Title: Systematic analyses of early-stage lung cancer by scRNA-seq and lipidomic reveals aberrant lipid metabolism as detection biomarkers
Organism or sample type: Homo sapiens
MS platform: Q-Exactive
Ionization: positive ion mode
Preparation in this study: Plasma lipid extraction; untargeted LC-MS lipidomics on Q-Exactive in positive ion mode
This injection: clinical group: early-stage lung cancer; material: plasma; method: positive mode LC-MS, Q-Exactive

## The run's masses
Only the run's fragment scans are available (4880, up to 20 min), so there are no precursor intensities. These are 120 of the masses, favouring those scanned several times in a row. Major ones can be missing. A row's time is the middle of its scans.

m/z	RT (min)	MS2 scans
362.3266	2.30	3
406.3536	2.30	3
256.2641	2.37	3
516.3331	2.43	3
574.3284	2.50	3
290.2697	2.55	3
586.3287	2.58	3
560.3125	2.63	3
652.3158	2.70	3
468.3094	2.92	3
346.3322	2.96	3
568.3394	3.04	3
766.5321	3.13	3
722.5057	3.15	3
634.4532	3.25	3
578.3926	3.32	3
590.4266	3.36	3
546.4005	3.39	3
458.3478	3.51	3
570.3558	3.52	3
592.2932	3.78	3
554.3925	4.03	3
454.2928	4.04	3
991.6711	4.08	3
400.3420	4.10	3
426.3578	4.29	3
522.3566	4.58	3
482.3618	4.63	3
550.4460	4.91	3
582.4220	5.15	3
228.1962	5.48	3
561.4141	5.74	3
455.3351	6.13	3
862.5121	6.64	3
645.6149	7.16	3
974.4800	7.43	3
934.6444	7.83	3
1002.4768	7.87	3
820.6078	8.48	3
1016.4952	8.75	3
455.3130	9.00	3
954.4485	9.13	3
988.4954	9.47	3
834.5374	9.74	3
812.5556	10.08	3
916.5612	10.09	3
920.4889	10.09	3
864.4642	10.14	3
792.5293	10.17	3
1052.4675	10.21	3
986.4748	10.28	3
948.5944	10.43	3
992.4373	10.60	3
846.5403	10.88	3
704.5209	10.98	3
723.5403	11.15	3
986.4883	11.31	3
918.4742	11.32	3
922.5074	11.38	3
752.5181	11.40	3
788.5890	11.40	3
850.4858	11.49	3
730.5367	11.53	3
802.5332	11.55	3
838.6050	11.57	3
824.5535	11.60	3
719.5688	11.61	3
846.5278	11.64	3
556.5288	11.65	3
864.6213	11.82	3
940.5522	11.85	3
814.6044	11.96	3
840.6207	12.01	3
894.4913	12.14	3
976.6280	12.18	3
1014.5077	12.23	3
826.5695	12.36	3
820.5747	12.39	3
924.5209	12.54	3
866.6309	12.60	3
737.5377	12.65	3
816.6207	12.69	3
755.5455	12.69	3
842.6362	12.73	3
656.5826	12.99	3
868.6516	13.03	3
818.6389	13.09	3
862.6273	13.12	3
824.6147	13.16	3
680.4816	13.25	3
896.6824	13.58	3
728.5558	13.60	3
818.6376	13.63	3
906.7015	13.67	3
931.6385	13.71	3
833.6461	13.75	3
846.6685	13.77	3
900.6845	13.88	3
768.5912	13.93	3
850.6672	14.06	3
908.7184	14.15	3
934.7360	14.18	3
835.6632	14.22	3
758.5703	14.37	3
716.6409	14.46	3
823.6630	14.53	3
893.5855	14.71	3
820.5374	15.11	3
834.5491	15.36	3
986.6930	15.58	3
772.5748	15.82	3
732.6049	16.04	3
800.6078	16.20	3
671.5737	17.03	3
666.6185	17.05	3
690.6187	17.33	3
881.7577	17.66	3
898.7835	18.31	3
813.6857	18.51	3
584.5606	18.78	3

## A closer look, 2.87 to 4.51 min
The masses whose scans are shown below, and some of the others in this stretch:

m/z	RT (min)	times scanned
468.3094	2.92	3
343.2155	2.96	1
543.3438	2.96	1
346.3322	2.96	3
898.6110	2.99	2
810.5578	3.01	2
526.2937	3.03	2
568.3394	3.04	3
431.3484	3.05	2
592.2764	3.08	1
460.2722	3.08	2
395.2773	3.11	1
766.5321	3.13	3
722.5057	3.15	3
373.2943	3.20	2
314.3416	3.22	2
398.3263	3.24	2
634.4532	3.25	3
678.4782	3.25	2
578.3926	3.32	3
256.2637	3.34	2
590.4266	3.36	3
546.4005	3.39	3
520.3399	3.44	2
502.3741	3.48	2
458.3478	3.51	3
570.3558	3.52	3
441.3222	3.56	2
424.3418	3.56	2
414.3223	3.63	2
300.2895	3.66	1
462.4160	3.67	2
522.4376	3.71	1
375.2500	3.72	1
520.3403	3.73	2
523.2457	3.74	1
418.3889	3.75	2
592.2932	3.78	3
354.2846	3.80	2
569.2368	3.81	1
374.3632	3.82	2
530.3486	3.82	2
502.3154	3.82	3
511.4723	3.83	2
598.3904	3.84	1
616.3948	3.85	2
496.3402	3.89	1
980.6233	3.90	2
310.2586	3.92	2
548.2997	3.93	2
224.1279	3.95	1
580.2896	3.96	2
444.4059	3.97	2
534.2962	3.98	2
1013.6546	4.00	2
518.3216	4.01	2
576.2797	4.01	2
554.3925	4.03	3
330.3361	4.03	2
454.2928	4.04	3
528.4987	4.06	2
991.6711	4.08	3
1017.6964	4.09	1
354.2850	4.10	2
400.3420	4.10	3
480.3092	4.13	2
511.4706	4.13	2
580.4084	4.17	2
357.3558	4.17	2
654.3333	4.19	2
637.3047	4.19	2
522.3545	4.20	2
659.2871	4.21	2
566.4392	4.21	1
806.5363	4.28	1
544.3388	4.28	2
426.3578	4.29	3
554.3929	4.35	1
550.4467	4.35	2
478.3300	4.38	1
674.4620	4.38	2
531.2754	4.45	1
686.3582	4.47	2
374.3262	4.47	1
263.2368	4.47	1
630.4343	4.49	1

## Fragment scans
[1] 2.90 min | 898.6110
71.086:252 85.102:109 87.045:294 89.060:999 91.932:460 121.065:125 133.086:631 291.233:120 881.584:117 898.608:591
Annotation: Tentatively CCCCCCCCCc1ccc(OCCOCCOCCOCCOCCOCCOCCOCCOCCOCCOCCOCCOCCOCCOCCO)cc1 or a related isomer (C45H84O16, [M+NH4]+). Confidence 0.53.
Peak assignments: 71.086: C5H11+ | 85.102: C6H13+ | 87.045: C4H7O2+ | 89.060: C4H9O2+ | 121.065: C8H9O+ | 133.086: C6H13O3+ | 291.233: C19H31O2+ | 881.584: C45H85O16+ loss of NH3 | 898.608: precursor
Chance of each structure for C45H84O16 [M+NH4]+: CCCCCCCCCc1ccc(OCCOCCOCCOCCOCCOCCOCCOCCOCCOCCOCCOCCOCCOCCOCCO)cc1, p=38% | CCCCCCCCCc1ccccc1OCCOCCOCCOCCOCCOCCOCCOCCOCCOCCOCCOCCOCCOCCOCCO, p=6% | CCC(C)CCC(CC)c1ccc(OCCOCCOCCOCCOCCOCCOCCOCCOCCOCCOCCOCCOCCOCCOCCO)cc1, p=4% | CCCCCCC(C)(C)c1ccc(OCCOCCOCCOCCOCCOCCOCCOCCOCCOCCOCCOCCOCCOCCOCCO)cc1, p=4% | CCCCCC(C)(CC)c1ccc(OCCOCCOCCOCCOCCOCCOCCOCCOCCOCCOCCOCCOCCOCCOCCO)cc1, p=3% | none of these, p=45%

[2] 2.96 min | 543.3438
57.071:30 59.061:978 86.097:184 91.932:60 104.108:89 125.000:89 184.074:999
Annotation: By mass alone: 104.108 C5H14NO+, 86.097 C5H12N+, 59.061 C2H7N2+.

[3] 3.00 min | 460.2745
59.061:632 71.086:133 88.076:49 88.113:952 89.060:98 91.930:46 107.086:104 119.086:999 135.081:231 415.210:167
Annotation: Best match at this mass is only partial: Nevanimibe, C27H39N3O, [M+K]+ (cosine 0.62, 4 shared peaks). By mass alone: 119.086 C9H11+, 107.086 C8H11+, 89.060 C4H9O2+, 88.113 C5H14N+, 71.086 C5H11+, 59.061 C2H7N2+.

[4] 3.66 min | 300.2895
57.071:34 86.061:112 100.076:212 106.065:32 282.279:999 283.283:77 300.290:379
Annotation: A weak lead: SPB 18:1;O2, C18H37NO2, [M+H]+. Confidence 0.58.
Peak assignments: 86.061: C4H8NO+ | 100.076: C5H10NO+ | 282.279: C18H36NO+ loss of H2O | 300.290: precursor

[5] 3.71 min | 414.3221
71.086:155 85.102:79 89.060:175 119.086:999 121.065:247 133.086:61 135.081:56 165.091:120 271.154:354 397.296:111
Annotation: The ion is C23H44NO5+. Confidence 0.98.
Peak assignments: 71.086: C5H11+ | 85.102: C6H13+ | 119.086: C9H11+ | 121.065: C8H9O+ | 135.081: C9H11O+ | 165.091: C10H13O2+ | 271.154: C14H23O5+ | 397.296: C23H41O5+ loss of NH3

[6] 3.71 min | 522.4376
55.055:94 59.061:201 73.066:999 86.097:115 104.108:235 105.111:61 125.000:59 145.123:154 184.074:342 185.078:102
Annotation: By mass alone: 104.108 C5H14NO+, 86.097 C5H12N+, 59.061 C2H7N2+, 55.055 C4H7+.

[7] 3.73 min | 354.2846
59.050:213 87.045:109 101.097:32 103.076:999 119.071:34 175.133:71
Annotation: Likely formula C17H36O6 ([M+NH4]+, ion C17H40NO6+). Confidence 0.95.
Peak assignments: 59.050: C3H7O+ | 87.045: C4H7O2+ | 103.076: C5H11O2+ | 175.133: C9H19O3+
Chance of each structure for C17H36O6 [M+NH4]+: CCCCOCCOCCOCOCCOCCOCCCC, p=42% | none of these, p=58%

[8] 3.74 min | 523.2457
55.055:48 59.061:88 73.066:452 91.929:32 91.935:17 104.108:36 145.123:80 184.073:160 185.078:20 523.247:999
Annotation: By mass alone: 104.108 C5H14NO+, 59.061 C2H7N2+, 55.055 C4H7+.

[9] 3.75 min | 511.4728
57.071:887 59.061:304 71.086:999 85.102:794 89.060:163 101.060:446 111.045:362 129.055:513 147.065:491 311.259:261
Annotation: The ion is C32H63O4+. Confidence 0.99.
Peak assignments: 57.071: C4H9+ | 71.086: C5H11+ | 85.102: C6H13+ | 101.060: C5H9O2+ | 111.045: C6H7O2+ | 129.055: C6H9O3+ | 147.065: C6H11O4+ | 311.259: C19H35O3+

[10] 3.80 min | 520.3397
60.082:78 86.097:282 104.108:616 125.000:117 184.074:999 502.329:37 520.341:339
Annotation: lysophosphatidylcholine; LPC 18:2; C26H50NO7P; [M+H]+.
Peak assignments: 60.082: C3H10N+ | 86.097: C5H12N+ | 104.108: C5H14NO+ | 125.000: C2H6O4P+ | 520.341: precursor

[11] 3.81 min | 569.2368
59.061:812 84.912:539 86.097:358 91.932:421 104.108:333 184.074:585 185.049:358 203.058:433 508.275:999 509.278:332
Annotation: By mass alone: 104.108 C5H14NO+, 86.097 C5H12N+, 59.061 C2H7N2+.

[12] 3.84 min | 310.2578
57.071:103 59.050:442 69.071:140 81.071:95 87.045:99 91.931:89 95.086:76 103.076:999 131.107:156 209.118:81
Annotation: Likely formula C15H32O5 ([M+NH4]+, ion C15H36NO5+). Confidence 0.95.
Peak assignments: 57.071: C4H9+ | 59.050: C3H7O+ | 69.071: C5H9+ | 81.071: C6H9+ | 87.045: C4H7O2+ | 95.086: C7H11+ | 103.076: C5H11O2+ | 131.107: C7H15O2+
Chance of each structure for C15H32O5 [M+NH4]+: CCCCOCCOCCOCOCCOCCCC (in silico), p=19% | none of these, p=81%

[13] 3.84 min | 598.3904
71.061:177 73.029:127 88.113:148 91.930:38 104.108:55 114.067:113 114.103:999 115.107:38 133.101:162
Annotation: The ion is C30H57NNaO9+. Another ion of the same compound would help confirm this.

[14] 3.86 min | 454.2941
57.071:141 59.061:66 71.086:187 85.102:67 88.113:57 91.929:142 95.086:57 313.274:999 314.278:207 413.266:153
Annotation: lysophosphatidylethanolamine; LPE 16:0; C21H44NO7P; [M+H]+.
Peak assignments: 57.071: C4H9+ | 71.086: C5H11+ | 85.102: C6H13+ | 88.113: C5H14N+ | 95.086: C7H11+ | 313.274: C19H37O3+ | 413.266: C19H42O7P+ loss of C2H3N

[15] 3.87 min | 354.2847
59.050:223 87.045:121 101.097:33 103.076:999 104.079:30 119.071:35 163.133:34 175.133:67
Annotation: Likely formula C17H36O6 ([M+NH4]+, ion C17H40NO6+). Confidence 0.95. Likely class: Organooxygen compounds.
Peak assignments: 59.050: C3H7O+ | 87.045: C4H7O2+ | 103.076: C5H11O2+ | 175.133: C9H19O3+
Chance of each structure for C17H36O6 [M+NH4]+: CCCCOCCOCCOCOCCOCCOCCCC, p=42% | none of these, p=58%

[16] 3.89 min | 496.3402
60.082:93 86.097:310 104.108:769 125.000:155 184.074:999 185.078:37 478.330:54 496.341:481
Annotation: lysophosphatidylcholine; LPC 16:0; C24H50NO7P; [M+H]+. Branching and the place of the chain on the backbone are not determined.
Peak assignments: 60.082: C3H10N+ | 86.097: C5H12N+ | 104.108: C5H14NO+ | 125.000: C2H6O4P+ | 478.330: C24H49NO6P+ loss of H2O | 496.341: precursor

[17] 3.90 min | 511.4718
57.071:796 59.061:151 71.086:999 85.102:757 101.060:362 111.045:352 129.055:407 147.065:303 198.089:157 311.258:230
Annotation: The ion is C32H63O4+. Confidence 0.99.
Peak assignments: 57.071: C4H9+ | 71.086: C5H11+ | 85.102: C6H13+ | 101.060: C5H9O2+ | 111.045: C6H7O2+ | 129.055: C6H9O3+ | 147.065: C6H11O4+ | 311.258: C19H35O3+

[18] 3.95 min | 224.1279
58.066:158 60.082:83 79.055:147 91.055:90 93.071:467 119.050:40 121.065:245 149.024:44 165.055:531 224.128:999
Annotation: The ion is C12H18NO3+. Confidence 1.00.
Peak assignments: 58.066: C3H8N+ | 60.082: C3H10N+ | 79.055: C6H7+ | 91.055: C7H7+ | 93.071: C7H9+ | 119.050: C8H7O+ | 121.065: C8H9O+ | 165.055: C9H9O3+ loss of C3H9N | 224.128: precursor
Chance of each structure for C12H18NO3 [M]+: tyrosine betaine, C[N+](C)(C)C(Cc1ccc(O)cc1)C(=O)O, p=10% | C[N+](C)(C)CC(OC(=O)O)c1ccccc1 (in silico), p=5% | none of these, p=85%

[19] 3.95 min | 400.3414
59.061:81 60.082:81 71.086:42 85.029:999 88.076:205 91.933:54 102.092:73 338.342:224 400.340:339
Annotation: CAR 16:0, C23H45NO4, [M+H]+; acylcarnitine by its class-specific fragments.
Peak assignments: 60.082: C3H10N+ | 71.086: C5H11+ | 85.029: C4H5O2+ | 88.076: C4H10NO+ | 102.092: C5H12NO+ | 338.342: C22H44NO+ loss of CH2O3 | 400.340: precursor

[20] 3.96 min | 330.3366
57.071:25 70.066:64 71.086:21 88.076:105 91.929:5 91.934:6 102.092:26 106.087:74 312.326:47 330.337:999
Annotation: The ion is C20H44NO2+. Confidence 1.00.
Peak assignments: 57.071: C4H9+ | 71.086: C5H11+ | 312.326: C20H42NO+ loss of H2O | 330.337: precursor

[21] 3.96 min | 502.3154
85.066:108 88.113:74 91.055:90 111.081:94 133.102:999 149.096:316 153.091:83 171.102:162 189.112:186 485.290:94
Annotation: The ion is C29H44NO6+. Confidence 1.00. Likely class: Benzene and substituted derivatives.
Peak assignments: 85.066: C5H9O+ | 91.055: C7H7+ | 111.081: C7H11O+ | 133.102: C10H13+ | 149.096: C10H13O+ | 153.091: C9H13O2+ | 171.102: C9H15O3+ | 189.112: C9H17O4+ | 485.290: C29H41O6+ loss of NH3

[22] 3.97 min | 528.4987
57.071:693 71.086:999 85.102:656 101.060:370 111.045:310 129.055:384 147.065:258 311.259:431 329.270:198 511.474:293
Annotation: The ion is C32H66NO4+. Confidence 1.00. Likely class: Fatty Acyls.
Peak assignments: 57.071: C4H9+ | 71.086: C5H11+ | 85.102: C6H13+ | 101.060: C5H9O2+ | 111.045: C6H7O2+ | 129.055: C6H9O3+ | 147.065: C6H11O4+ | 329.270: C19H37O4+ | 511.474: C32H63O4+ loss of NH3

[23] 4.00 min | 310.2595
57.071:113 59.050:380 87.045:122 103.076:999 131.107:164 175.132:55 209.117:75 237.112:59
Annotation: Likely formula C15H32O5 ([M+NH4]+, ion C15H36NO5+). Confidence 0.97.
Peak assignments: 57.071: C4H9+ | 59.050: C3H7O+ | 87.045: C4H7O2+ | 103.076: C5H11O2+ | 131.107: C7H15O2+
Chance of each structure for C15H32O5 [M+NH4]+: CCCCOCCOCCOCOCCOCCCC (in silico), p=19% | none of these, p=81%

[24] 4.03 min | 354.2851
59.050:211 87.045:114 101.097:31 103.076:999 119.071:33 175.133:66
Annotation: Likely formula C17H36O6 ([M+NH4]+, ion C17H40NO6+). Confidence 0.95.
Peak assignments: 59.050: C3H7O+ | 87.045: C4H7O2+ | 103.076: C5H11O2+ | 175.133: C9H19O3+
Chance of each structure for C17H36O6 [M+NH4]+: CCCCOCCOCCOCOCCOCCOCCCC, p=42% | none of these, p=58%

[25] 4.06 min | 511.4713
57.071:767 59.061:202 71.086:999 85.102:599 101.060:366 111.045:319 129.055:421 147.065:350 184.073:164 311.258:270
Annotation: The ion is C32H63O4+. Confidence 0.99.
Peak assignments: 57.071: C4H9+ | 71.086: C5H11+ | 85.102: C6H13+ | 101.060: C5H9O2+ | 111.045: C6H7O2+ | 129.055: C6H9O3+ | 147.065: C6H11O4+ | 311.258: C19H35O3+

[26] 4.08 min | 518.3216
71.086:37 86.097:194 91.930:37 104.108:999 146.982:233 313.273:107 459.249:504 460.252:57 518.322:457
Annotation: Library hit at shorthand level: LPC 16:0 | C24H50NO7P | [M+Na]+.
Peak assignments: 71.086: C5H11+ | 86.097: C5H12N+ | 104.108: C5H14NO+ | 146.982: C2H5NaO4P+ | 313.273: C19H37O3+ | 459.249: C21H41NaO7P+ loss of C3H9N | 518.322: precursor

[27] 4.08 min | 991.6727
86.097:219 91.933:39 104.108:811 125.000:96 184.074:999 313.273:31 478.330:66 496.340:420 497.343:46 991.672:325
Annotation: The ion is C48H101N2O14P2+. Confidence 0.98.
Peak assignments: 86.097: C5H12N+ | 104.108: C5H14NO+ | 478.330: C24H49NO6P+ | 991.672: precursor

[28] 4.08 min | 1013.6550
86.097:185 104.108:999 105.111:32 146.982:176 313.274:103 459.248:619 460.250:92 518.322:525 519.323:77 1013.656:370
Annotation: The ion is C48H100N2NaO14P2+. Confidence 0.99. Likely class: Glycerophospholipids.
Peak assignments: 86.097: C5H12N+ | 104.108: C5H14NO+ | 1013.656: precursor

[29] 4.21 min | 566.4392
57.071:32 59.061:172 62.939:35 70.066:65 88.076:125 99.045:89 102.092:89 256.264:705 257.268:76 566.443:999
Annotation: Ion formula probably C34H56N5O2+. Another ion of the same compound would help confirm this. Confidence 0.64.
Peak assignments: 57.071: C4H9+ | 59.061: C2H7N2+ | 70.066: C4H8N+ | 88.076: C4H10NO+ | 99.045: C5H7O2+ | 102.092: C5H12NO+ | 256.264: C16H34NO+ | 566.443: precursor

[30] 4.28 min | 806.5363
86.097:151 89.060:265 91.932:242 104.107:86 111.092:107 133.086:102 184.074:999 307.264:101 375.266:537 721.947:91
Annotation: By mass alone: 111.092 C6H11N2+, 104.107 C5H14NO+, 89.060 C4H9O2+, 86.097 C5H12N+.

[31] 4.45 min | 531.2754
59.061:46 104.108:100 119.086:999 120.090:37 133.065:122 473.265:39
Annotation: By mass alone: 119.086 C9H11+, 104.108 C5H14NO+.

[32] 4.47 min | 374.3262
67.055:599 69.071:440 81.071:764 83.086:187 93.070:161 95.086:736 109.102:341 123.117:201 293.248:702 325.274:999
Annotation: Likely formula C21H40O4 ([M+NH4]+, ion C21H44NO4+). Confidence 0.79.
Peak assignments: 67.055: C5H7+ | 69.071: C5H9+ | 81.071: C6H9+ | 83.086: C6H11+ | 93.070: C7H9+ | 95.086: C7H11+ | 109.102: C8H13+ | 123.117: C9H15+ | 293.248: C19H33O2+ | 325.274: C20H37O3+

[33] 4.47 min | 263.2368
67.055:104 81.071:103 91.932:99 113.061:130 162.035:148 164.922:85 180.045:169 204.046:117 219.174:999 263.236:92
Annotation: Ion formula probably C18H31O+. Confidence 0.70.
Peak assignments: 67.055: C5H7+ | 81.071: C6H9+ | 219.174: C15H23O+ loss of C3H8 | 263.236: precursor

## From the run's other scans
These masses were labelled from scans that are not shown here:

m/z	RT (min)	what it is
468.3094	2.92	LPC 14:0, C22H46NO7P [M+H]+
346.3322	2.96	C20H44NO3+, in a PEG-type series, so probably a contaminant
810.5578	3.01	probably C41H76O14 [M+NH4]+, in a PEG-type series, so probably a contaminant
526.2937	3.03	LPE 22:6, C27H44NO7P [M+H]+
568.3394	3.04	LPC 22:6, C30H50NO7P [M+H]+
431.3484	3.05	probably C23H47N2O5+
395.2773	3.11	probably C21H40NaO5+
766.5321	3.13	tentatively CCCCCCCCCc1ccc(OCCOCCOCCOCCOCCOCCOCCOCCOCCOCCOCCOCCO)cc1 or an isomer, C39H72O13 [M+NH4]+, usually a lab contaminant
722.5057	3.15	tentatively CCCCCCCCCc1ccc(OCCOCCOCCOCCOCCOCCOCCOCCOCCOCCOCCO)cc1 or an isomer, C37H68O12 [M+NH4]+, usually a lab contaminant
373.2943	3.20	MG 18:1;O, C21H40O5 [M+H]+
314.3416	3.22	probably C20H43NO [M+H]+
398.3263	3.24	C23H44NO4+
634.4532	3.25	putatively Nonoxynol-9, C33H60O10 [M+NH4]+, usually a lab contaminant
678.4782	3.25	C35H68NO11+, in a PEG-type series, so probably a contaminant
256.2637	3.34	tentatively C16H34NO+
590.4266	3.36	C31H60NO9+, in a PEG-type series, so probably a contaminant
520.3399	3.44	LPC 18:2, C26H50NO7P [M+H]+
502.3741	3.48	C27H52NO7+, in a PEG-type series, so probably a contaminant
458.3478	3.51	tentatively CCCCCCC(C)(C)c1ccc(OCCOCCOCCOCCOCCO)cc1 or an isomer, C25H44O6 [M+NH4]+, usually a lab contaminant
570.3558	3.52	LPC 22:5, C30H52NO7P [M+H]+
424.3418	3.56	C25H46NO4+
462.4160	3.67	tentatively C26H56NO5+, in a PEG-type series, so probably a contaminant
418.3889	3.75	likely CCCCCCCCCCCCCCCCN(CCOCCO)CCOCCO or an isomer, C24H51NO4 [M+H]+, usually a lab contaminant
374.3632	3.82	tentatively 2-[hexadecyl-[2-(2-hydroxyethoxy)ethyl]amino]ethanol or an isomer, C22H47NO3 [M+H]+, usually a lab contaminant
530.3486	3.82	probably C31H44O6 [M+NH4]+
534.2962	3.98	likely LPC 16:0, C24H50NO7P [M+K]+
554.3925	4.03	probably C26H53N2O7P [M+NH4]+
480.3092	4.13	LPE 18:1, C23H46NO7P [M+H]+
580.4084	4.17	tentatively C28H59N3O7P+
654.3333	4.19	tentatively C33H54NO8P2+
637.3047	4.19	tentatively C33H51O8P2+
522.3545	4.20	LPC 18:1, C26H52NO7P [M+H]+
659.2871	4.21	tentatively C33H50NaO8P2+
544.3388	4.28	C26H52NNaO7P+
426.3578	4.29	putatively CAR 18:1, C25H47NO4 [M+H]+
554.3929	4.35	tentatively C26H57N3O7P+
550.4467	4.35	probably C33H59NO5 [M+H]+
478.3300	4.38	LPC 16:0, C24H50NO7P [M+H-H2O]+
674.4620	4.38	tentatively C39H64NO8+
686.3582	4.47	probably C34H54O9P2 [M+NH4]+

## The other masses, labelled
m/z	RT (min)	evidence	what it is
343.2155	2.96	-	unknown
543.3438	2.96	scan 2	unknown
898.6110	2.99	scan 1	tentatively CCCCCCCCCc1ccc(OCCOCCOCCOCCOCCOCCOCCOCCOCCOCCOCCOCCOCCOCCOCCO)cc1 or an isomer, C45H84O16 [M+NH4]+, usually a lab contaminant
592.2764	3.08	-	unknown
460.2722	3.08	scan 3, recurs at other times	unknown (perhaps background, or a peak's tail)
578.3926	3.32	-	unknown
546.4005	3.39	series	likely a PEG-type polymer or detergent, in a series 44.026 Da apart in neutral mass
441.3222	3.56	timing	probably [M+H]+ of the molecule that gives 458.3478 (tentatively CCCCCCC(C)(C)c1ccc(OCCOCCOCCOCCOCCO)cc1 or an isomer), usually a lab contaminant
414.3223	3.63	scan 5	C23H44NO5+, in a PEG-type series, so probably a contaminant
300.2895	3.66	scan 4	tentatively SPB 18:1;O2, C18H37NO2 [M+H]+
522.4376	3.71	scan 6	unknown
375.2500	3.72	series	likely a PEG-type polymer or detergent, in a series 44.026 Da apart in neutral mass
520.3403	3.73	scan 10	LPC 18:2, C26H50NO7P [M+H]+
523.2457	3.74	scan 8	unknown
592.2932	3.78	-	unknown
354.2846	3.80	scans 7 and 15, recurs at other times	probably C17H36O6 [M+NH4]+ (perhaps background, or a peak's tail)
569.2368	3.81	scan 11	unknown
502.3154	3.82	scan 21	C29H44NO6+
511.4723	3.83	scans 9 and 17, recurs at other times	C32H63O4+ (perhaps background, or a peak's tail)
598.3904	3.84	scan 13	probably C30H57NNaO9+
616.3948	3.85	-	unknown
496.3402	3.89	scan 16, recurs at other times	LPC 16:0, C24H50NO7P [M+H]+ (perhaps background, or a peak's tail)
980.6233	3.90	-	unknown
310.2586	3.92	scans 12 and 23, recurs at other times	probably C15H32O5 [M+NH4]+ (perhaps background, or a peak's tail)
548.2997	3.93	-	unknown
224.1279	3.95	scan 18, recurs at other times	C12H18NO3+ (perhaps background, or a peak's tail)
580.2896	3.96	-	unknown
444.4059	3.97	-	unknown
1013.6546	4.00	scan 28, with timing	probably [2M+Na]+ of the molecule that gives 534.2962 (likely LPC 16:0)
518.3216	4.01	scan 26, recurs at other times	putatively LPC 16:0, C24H50NO7P [M+Na]+ (perhaps background, or a peak's tail)
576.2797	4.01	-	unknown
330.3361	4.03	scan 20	C20H44NO2+, in a PEG-type series, so probably a contaminant
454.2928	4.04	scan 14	LPE 16:0, C21H44NO7P [M+H]+
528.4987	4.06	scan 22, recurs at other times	C32H66NO4+ (perhaps background, or a peak's tail)
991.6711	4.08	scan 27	C48H101N2O14P2+
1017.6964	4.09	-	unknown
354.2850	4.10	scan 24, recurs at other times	probably C17H36O6 [M+NH4]+ (perhaps background, or a peak's tail)
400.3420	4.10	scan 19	CAR 16:0, C23H45NO4 [M+H]+
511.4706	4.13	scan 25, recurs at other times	C32H63O4+ (perhaps background, or a peak's tail)
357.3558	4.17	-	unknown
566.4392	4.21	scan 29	tentatively C34H56N5O2+
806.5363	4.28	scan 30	unknown
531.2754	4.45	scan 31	unknown
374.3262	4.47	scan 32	probably C21H40O4 [M+NH4]+
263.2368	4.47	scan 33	tentatively C18H31O+
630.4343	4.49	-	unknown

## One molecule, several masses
- At 3.51 min, 2 masses probably come from one molecule, tentatively CCCCCCC(C)(C)c1ccc(OCCOCCOCCOCCOCCO)cc1 or an isomer (C25H44O6), usually a lab contaminant: 458.3478 [M+NH4]+ and 441.3222 [M+H]+.
- At 3.98 min, 2 masses probably come from one molecule, likely LPC 16:0 (C24H50NO7P): 534.2962 [M+K]+ and 1013.6546 [2M+Na]+.